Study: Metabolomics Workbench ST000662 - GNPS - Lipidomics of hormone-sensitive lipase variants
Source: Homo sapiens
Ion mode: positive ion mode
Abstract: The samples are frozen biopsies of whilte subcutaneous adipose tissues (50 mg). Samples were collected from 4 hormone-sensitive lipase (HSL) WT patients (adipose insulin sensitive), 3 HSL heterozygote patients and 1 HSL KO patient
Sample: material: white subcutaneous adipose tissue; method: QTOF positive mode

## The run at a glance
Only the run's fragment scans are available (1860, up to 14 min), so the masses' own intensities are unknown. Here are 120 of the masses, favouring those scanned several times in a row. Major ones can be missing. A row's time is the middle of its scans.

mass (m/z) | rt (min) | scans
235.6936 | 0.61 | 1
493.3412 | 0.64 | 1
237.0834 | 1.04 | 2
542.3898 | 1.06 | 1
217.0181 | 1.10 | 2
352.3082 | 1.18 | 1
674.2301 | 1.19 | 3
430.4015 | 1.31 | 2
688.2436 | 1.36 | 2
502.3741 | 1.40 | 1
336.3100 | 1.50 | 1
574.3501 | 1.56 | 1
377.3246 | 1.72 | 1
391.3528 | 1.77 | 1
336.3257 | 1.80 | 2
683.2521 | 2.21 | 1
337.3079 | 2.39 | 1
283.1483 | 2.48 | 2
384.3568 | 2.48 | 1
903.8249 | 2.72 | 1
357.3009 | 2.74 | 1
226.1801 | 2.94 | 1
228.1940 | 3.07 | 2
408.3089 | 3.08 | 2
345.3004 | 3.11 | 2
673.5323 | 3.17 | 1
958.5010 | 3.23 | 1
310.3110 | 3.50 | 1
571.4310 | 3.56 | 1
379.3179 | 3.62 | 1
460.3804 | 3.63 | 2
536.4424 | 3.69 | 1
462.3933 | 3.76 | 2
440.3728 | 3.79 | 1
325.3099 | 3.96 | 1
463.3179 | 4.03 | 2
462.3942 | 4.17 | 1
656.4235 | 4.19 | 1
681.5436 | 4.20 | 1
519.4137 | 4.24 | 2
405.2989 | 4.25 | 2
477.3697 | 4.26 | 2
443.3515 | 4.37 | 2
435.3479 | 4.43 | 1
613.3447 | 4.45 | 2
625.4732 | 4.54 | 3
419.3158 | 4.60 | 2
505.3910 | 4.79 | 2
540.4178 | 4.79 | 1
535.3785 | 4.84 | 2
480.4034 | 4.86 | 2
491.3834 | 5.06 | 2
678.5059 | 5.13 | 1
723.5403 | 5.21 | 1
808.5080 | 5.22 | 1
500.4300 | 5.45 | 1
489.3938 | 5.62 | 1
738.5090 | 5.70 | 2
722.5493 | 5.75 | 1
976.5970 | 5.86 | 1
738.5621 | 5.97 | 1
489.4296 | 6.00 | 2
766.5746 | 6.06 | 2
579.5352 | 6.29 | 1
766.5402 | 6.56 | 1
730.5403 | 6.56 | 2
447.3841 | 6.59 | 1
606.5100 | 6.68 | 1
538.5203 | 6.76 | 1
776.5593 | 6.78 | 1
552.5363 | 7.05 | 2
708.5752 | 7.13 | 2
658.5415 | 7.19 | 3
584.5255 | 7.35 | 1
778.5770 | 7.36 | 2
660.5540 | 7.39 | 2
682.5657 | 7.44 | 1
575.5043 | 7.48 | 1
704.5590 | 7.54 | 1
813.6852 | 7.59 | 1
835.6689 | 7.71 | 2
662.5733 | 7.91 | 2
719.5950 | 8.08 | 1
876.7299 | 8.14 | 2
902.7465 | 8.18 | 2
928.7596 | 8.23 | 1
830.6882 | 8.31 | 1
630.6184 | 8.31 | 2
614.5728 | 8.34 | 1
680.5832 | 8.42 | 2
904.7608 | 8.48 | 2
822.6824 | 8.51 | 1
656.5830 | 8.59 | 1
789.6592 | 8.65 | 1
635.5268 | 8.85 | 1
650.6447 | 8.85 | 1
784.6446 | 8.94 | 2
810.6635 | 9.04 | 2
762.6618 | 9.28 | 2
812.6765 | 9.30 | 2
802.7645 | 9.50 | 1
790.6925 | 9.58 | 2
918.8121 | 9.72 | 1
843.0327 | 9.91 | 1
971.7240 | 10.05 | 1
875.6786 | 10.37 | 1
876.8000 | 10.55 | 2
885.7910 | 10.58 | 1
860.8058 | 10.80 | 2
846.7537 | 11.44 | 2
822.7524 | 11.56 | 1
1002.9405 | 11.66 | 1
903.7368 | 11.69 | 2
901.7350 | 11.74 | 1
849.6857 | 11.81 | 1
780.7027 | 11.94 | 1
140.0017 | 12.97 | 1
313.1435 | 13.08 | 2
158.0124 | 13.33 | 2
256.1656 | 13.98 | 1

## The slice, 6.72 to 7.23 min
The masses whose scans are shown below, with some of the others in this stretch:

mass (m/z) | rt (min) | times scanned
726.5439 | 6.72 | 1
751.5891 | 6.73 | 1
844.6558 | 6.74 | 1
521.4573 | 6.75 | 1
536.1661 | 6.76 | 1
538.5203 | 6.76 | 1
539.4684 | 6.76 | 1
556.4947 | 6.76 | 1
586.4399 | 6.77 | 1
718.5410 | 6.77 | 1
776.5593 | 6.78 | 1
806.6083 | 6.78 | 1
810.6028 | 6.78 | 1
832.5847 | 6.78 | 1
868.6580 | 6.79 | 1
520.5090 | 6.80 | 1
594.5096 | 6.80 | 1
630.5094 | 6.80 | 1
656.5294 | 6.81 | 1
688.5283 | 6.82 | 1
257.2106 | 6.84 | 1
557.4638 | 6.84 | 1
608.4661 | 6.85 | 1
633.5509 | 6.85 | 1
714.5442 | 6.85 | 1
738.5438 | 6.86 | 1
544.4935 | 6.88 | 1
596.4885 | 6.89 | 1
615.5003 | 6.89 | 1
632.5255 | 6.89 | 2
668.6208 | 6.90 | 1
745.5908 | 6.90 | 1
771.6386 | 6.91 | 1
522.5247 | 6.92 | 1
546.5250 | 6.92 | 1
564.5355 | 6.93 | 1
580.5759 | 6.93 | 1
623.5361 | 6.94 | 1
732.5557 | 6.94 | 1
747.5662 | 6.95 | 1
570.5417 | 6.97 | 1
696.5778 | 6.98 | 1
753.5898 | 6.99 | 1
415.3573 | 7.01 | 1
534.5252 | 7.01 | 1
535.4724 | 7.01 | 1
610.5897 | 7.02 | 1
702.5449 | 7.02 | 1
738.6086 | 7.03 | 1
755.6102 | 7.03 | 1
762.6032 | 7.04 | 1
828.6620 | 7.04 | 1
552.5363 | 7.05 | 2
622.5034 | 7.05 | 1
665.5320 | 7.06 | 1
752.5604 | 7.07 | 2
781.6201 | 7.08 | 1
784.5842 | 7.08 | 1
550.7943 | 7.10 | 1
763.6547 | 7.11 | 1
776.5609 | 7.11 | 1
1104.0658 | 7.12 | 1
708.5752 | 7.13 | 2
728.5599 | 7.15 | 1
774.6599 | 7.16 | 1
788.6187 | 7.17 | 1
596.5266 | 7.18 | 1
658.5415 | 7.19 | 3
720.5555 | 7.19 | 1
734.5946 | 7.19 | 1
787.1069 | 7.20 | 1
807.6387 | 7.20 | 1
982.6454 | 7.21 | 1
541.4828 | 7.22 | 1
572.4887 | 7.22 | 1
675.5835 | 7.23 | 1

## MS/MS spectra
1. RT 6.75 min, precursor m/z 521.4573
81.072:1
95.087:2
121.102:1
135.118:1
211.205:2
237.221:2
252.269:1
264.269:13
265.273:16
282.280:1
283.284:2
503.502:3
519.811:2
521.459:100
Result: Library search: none. No formula scored well. By mass alone: 135.118 C10H15+, 121.102 C9H13+, 95.087 C7H11+.

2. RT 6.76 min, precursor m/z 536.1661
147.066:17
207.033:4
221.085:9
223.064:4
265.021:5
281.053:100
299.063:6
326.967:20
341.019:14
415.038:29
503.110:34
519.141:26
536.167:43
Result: Reads as siloxane background ion.

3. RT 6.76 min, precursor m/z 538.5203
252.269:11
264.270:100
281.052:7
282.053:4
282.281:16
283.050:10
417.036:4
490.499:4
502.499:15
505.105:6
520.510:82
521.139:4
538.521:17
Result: Fragments: 520.510 C34H66NO2+, 502.499 C34H64NO+, 282.281 C18H36NO+, 264.270 C18H34N+. Cer 18:1;O2/16:0, C34H67NO3, [M+H]+; ceramide by its class-specific fragments.

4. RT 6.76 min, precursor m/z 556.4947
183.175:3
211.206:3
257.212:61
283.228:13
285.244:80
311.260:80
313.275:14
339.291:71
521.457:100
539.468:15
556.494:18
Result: Fragment formulas: 521.457 C33H61O4+, 311.260 C19H35O3+. DG 30:1, C33H62O5, [M+NH4]+; diacylglycerol by its class-specific fragments. Only the total of carbons and double bonds is known.

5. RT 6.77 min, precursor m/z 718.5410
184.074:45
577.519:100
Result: Fragments: 577.519 C37H69O4+, 184.074 C5H15NO4P+. Ion formula C39H77NO8P+; adduct and structure open. Likely class: Glycerophospholipids.

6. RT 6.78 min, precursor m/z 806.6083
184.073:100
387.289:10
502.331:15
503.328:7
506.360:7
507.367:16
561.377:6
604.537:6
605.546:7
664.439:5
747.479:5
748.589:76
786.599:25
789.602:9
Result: Assigned product ions: 502.331 C26H49NO6P+, 184.073 C5H15NO4P+. Tentative composition C47H85NO7P+.

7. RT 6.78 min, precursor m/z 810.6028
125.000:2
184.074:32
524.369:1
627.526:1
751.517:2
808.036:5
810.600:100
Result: Assigned ions: 524.369 C26H55NO7P+, 184.074 C5H15NO4P+, 125.000 C2H6O4P+. Lipid: PC 38:4 (C46H84NO8P, [M+H]+).

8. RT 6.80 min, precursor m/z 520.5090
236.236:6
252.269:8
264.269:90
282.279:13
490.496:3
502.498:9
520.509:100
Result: Comes out with scan 3, and together they fit one molecule, C34H67NO3, as [M+H]+ there and [M+H-H2O]+ here. That would make the ion C34H66NO2+.

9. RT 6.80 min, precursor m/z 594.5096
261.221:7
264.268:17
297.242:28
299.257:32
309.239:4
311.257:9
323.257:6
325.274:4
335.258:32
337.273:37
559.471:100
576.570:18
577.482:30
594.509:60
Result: Fragment formulas: 559.471 C36H63O4+, 337.273 C21H37O3+, 335.258 C21H35O3+. Level 3: DG 33:3 | C36H64O5 | [M+NH4]+.

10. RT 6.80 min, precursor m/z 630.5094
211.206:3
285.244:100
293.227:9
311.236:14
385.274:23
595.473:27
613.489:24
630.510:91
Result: Assigned ions: 595.473 C39H63O4+, 385.274 C25H37O3+, 311.236 C22H31O+, 285.244 C17H33O3+. [M+NH4]+ of DG 14:0_22:6, C39H64O5 (rule-based lipid annotation).

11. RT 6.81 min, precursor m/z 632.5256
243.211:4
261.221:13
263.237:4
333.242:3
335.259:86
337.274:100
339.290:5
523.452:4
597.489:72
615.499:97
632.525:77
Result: [M+NH4]+ of DG 18:2_18:3, C39H66O5 (rule-based lipid annotation).

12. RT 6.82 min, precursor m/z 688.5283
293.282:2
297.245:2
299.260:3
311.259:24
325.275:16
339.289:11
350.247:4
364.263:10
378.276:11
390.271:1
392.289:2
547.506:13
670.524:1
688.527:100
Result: Fragment formulas: 378.276 C19H41NO4P+, 339.289 C21H39O3+, 325.275 C20H37O3+, 311.259 C19H35O3+. Ion C38H75NO7P+, likely [M+H]+ of C38H74NO7P; structure open. Likely class: Glycerophospholipids.

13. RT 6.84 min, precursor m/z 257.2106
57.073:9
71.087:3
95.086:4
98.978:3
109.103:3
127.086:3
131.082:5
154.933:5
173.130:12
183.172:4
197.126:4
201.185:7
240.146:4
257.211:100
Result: Ion formula C15H29O3+; adduct and structure open.

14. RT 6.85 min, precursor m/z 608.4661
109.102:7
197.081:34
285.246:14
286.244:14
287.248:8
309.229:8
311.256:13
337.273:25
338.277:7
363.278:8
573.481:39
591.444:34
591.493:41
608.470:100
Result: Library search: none. No formula scored well. By mass alone: 109.102 C8H13+.

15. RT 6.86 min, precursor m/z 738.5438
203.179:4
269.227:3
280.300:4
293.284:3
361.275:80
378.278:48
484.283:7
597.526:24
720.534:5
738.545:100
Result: Fragments: 720.534 C42H75NO6P+, 597.526 C40H69O3+, 484.283 C25H43NO6P+, 378.278 C19H41NO4P+, 361.275 C23H37O3+, 280.300 C19H38N+. Ion C42H77NO7P+, likely [M+H]+ of C42H76NO7P; structure open. Likely class: Glycerophospholipids.

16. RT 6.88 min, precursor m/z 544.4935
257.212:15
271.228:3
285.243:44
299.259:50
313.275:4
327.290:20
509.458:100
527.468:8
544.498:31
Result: Fragments: 509.458 C32H61O4+, 299.259 C18H35O3+. DG 29:0, C32H62O5, [M+NH4]+; diacylglycerol by its class-specific fragments.

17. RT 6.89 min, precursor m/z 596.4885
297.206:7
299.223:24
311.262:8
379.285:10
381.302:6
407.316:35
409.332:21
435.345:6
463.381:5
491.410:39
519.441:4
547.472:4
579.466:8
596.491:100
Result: Assigned ions: 491.410 C31H55O4+, 407.316 C25H43O4+, 299.223 C17H31O4+. Ion formula C35H66NO6+; adduct and structure open. Likely class: Glycerolipids.

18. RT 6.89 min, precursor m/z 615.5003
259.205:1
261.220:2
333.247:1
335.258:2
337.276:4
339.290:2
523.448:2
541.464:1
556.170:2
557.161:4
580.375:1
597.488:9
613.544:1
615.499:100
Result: Comes out with scan 11, and the two masses fit one molecule, C39H66O5, as [M+NH4]+ there and [M+H]+ here. The ion is then C39H67O5+.

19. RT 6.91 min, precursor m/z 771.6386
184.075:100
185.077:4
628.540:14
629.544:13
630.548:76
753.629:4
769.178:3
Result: [M+H]+ of SM 39:2;O2, C44H87N2O6P (rule-based lipid annotation).

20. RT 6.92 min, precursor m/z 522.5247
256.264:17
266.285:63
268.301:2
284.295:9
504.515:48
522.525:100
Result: Fragment formulas: 504.515 C34H66NO+, 266.285 C18H36N+, 256.264 C16H34NO+. Ion formula C34H68NO2+; adduct and structure open.

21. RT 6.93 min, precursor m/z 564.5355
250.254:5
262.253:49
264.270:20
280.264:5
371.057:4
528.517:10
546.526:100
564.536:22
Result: Assigned product ions: 546.526 C36H68NO2+, 528.517 C36H66NO+, 264.270 C18H34N+, 262.253 C18H32N+. A weak lead: Cer 36:2;O2, C36H69NO3, [M+H]+.

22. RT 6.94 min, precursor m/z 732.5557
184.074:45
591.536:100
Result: Peaks explained: 591.536 C38H71O4+, 184.074 C5H15NO4P+. Ion formula C40H79NO8P+; adduct and structure open. Likely class: Glycerophospholipids.

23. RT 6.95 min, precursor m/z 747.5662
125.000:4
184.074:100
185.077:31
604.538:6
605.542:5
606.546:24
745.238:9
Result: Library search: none. Formula candidates: C40H80N2O8P+, score 0.14. Mass differences fit C2H8NO4P to 606.546.

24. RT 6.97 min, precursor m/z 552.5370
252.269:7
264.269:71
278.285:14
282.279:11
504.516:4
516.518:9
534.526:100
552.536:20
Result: Assigned ions: 534.526 C35H68NO2+, 282.279 C18H36NO+, 278.285 C19H36N+, 264.269 C18H34N+. The fragments point to ceramide: Cer 18:1;O2/17:0, C35H69NO3, [M+H]+.

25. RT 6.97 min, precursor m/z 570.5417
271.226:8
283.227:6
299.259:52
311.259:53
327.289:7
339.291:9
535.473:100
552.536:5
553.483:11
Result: Assigned product ions: 327.289 C20H39O3+, 311.259 C19H35O3+, 299.259 C18H35O3+, 271.226 C16H31O3+. Ion formula C35H72NO4+; adduct and structure open.

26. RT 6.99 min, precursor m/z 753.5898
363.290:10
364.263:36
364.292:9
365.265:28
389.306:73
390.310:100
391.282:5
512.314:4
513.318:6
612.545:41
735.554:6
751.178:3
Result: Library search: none. Formula candidates: C43H82N2O6P+, score 0.40.

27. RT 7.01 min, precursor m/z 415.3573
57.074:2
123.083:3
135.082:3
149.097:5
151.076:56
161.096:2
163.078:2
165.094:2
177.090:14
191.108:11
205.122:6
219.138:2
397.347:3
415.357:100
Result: Assigned ions: 177.090 C11H13O2+, 151.076 C9H11O2+. Ion formula C28H47O2+; adduct and structure open.

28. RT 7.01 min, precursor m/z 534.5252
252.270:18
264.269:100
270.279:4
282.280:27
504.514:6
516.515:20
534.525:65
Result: Appears at about the same time as scan 24, and together they fit one molecule, C35H69NO3, as [M+H]+ there and [M+H-H2O]+ here. So this ion is probably C35H68NO2+.

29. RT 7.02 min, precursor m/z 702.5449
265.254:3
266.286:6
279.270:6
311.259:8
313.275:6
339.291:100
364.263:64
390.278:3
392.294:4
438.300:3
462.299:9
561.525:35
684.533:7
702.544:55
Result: Assigned ions: 561.525 C37H69O3+, 462.299 C23H45NO6P+, 339.291 C21H39O3+, 311.259 C19H35O3+. Ion C39H77NO7P+, likely [M+H]+ of C39H76NO7P; structure open. Likely class: Glycerophospholipids.

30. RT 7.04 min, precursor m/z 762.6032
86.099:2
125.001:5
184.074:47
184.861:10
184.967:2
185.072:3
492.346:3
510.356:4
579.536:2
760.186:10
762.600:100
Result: [M+H]+ of PC 34:0, C42H84NO8P (rule-based lipid annotation).

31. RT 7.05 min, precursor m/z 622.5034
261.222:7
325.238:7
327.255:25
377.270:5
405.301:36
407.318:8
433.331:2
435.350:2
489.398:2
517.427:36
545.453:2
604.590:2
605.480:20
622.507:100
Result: Assigned ions: 517.427 C33H57O4+, 405.301 C25H41O4+. Level 3: TG 34:3 | C37H64O6 | [M+NH4]+. Sum composition; the individual chains are not resolved.

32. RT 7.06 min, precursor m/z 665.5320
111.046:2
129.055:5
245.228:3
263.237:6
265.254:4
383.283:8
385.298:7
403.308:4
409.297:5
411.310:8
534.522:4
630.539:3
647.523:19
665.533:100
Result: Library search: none. No formula scored well. Mass differences fit H2O to 647.523. By mass alone: 129.055 C6H9O3+.

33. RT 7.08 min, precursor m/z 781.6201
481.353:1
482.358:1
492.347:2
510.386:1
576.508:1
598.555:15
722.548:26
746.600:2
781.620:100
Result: Ion C43H87N2NaO6P+, likely [M+Na]+ of C43H87N2O6P; structure open. Likely class: Sphingolipids.

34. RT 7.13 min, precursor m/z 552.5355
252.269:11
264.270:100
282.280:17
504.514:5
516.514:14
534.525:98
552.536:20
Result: Peaks explained: 534.525 C35H68NO2+, 282.280 C18H36NO+, 264.270 C18H34N+. Level 3: Cer 18:1;O2/17:0 | C35H69NO3 | [M+H]+.

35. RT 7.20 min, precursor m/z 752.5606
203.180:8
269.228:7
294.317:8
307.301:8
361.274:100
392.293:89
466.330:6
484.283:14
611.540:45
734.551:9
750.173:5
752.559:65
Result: Assigned product ions: 734.551 C43H77NO6P+, 611.540 C41H71O3+, 484.283 C25H43NO6P+, 392.293 C20H43NO4P+, 361.274 C23H37O3+, 294.317 C20H40N+. Lipid PE O-38:5 (C43H78NO7P, [M+H]+); chains and positions are not fixed.

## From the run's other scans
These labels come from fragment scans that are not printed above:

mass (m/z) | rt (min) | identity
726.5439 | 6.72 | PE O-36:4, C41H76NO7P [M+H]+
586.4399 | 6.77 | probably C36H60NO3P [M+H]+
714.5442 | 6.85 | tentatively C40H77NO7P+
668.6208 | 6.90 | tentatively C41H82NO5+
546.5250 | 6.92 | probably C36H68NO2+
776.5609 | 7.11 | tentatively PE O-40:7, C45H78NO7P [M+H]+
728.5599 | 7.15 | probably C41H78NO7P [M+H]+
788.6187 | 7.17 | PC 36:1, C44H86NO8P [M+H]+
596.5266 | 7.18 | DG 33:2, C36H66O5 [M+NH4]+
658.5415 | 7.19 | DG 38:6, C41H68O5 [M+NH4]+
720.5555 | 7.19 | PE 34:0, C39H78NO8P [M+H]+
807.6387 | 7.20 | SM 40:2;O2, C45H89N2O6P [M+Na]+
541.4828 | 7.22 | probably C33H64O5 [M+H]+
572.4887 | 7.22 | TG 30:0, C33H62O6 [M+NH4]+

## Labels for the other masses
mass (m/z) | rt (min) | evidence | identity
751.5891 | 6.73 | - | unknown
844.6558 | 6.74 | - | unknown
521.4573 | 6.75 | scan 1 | unknown
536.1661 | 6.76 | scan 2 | probably a siloxane background ion
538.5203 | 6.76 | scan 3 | Cer 18:1;O2/16:0, C34H67NO3 [M+H]+
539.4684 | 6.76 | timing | probably [M+H]+ of the molecule that gives 556.4947 (DG 30:1)
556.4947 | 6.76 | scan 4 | DG 30:1, C33H62O5 [M+NH4]+
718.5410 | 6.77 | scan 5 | C39H77NO8P+
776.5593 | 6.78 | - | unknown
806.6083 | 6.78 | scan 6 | tentatively C47H85NO7P+
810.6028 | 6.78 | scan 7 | PC 38:4, C46H84NO8P [M+H]+
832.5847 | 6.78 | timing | probably [M+Na]+ of the molecule that gives 810.6028 (PC 38:4)
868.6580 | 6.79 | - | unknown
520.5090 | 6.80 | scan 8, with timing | probably [M+H-H2O]+ of the molecule that gives 538.5203 (Cer 18:1;O2/16:0)
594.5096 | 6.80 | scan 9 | DG 33:3, C36H64O5 [M+NH4]+
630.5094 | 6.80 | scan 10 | DG 14:0_22:6, C39H64O5 [M+NH4]+
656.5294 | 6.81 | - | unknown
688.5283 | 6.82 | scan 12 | probably C38H74NO7P [M+H]+
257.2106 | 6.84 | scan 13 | probably C15H29O3+
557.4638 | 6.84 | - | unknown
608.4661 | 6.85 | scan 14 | unknown
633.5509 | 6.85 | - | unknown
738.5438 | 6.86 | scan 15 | probably C42H76NO7P [M+H]+
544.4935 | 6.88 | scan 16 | DG 29:0, C32H62O5 [M+NH4]+
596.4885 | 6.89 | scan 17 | C35H66NO6+
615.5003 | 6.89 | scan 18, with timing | probably [M+H]+ of the molecule that gives 632.5255 (DG 18:2_18:3)
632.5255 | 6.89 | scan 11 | DG 18:2_18:3, C39H66O5 [M+NH4]+
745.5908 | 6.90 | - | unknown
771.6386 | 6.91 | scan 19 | SM 39:2;O2, C44H87N2O6P [M+H]+
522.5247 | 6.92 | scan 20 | C34H68NO2+
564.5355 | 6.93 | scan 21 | tentatively Cer 36:2;O2, C36H69NO3 [M+H]+
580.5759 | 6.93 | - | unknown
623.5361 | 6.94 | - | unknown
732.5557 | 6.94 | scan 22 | C40H79NO8P+
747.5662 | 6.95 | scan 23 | unknown
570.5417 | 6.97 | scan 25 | probably C35H72NO4+
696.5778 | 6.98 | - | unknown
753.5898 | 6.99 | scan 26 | unknown
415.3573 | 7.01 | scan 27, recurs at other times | C28H47O2+ (perhaps background, or a peak's tail)
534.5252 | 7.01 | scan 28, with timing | probably [M+H-H2O]+ of the molecule that gives 552.5363 (Cer 18:1;O2/17:0)
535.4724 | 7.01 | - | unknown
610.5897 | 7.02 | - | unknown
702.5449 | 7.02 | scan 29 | probably C39H76NO7P [M+H]+
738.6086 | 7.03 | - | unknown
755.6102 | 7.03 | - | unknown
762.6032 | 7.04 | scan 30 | PC 34:0, C42H84NO8P [M+H]+
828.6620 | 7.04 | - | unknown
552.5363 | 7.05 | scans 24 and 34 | Cer 18:1;O2/17:0, C35H69NO3 [M+H]+
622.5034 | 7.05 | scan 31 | TG 34:3, C37H64O6 [M+NH4]+
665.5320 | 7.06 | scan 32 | unknown
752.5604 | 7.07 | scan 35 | PE O-38:5, C43H78NO7P [M+H]+
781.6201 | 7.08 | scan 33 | probably C43H87N2O6P [M+Na]+
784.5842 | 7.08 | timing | probably [M+Na]+ of the molecule that gives 762.6032 (PC 34:0)
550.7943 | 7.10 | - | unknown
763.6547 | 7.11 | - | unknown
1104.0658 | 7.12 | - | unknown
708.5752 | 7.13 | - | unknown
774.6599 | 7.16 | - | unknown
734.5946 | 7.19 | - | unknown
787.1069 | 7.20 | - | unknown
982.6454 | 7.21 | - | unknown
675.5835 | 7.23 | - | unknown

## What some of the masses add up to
- At 6.76 min, 2 masses probably come from one molecule, Cer 18:1;O2/16:0 (C34H67NO3): 538.5203 [M+H]+ and 520.5090 [M+H-H2O]+.
- At 6.76 min, 2 masses probably come from one molecule, DG 30:1 (C33H62O5): 556.4947 [M+NH4]+ and 539.4684 [M+H]+.
- At 6.78 min, 2 masses probably come from one molecule, PC 38:4 (C46H84NO8P): 810.6028 [M+H]+ and 832.5847 [M+Na]+.
- At 6.89 min, 2 masses probably come from one molecule, DG 18:2_18:3 (C39H66O5): 632.5255 [M+NH4]+ and 615.5003 [M+H]+.
- At 7.04 min, 2 masses probably come from one molecule, PC 34:0 (C42H84NO8P): 762.6032 [M+H]+ and 784.5842 [M+Na]+.
- At 7.05 min, 2 masses probably come from one molecule, Cer 18:1;O2/17:0 (C35H69NO3): 552.5363 [M+H]+ and 534.5252 [M+H-H2O]+.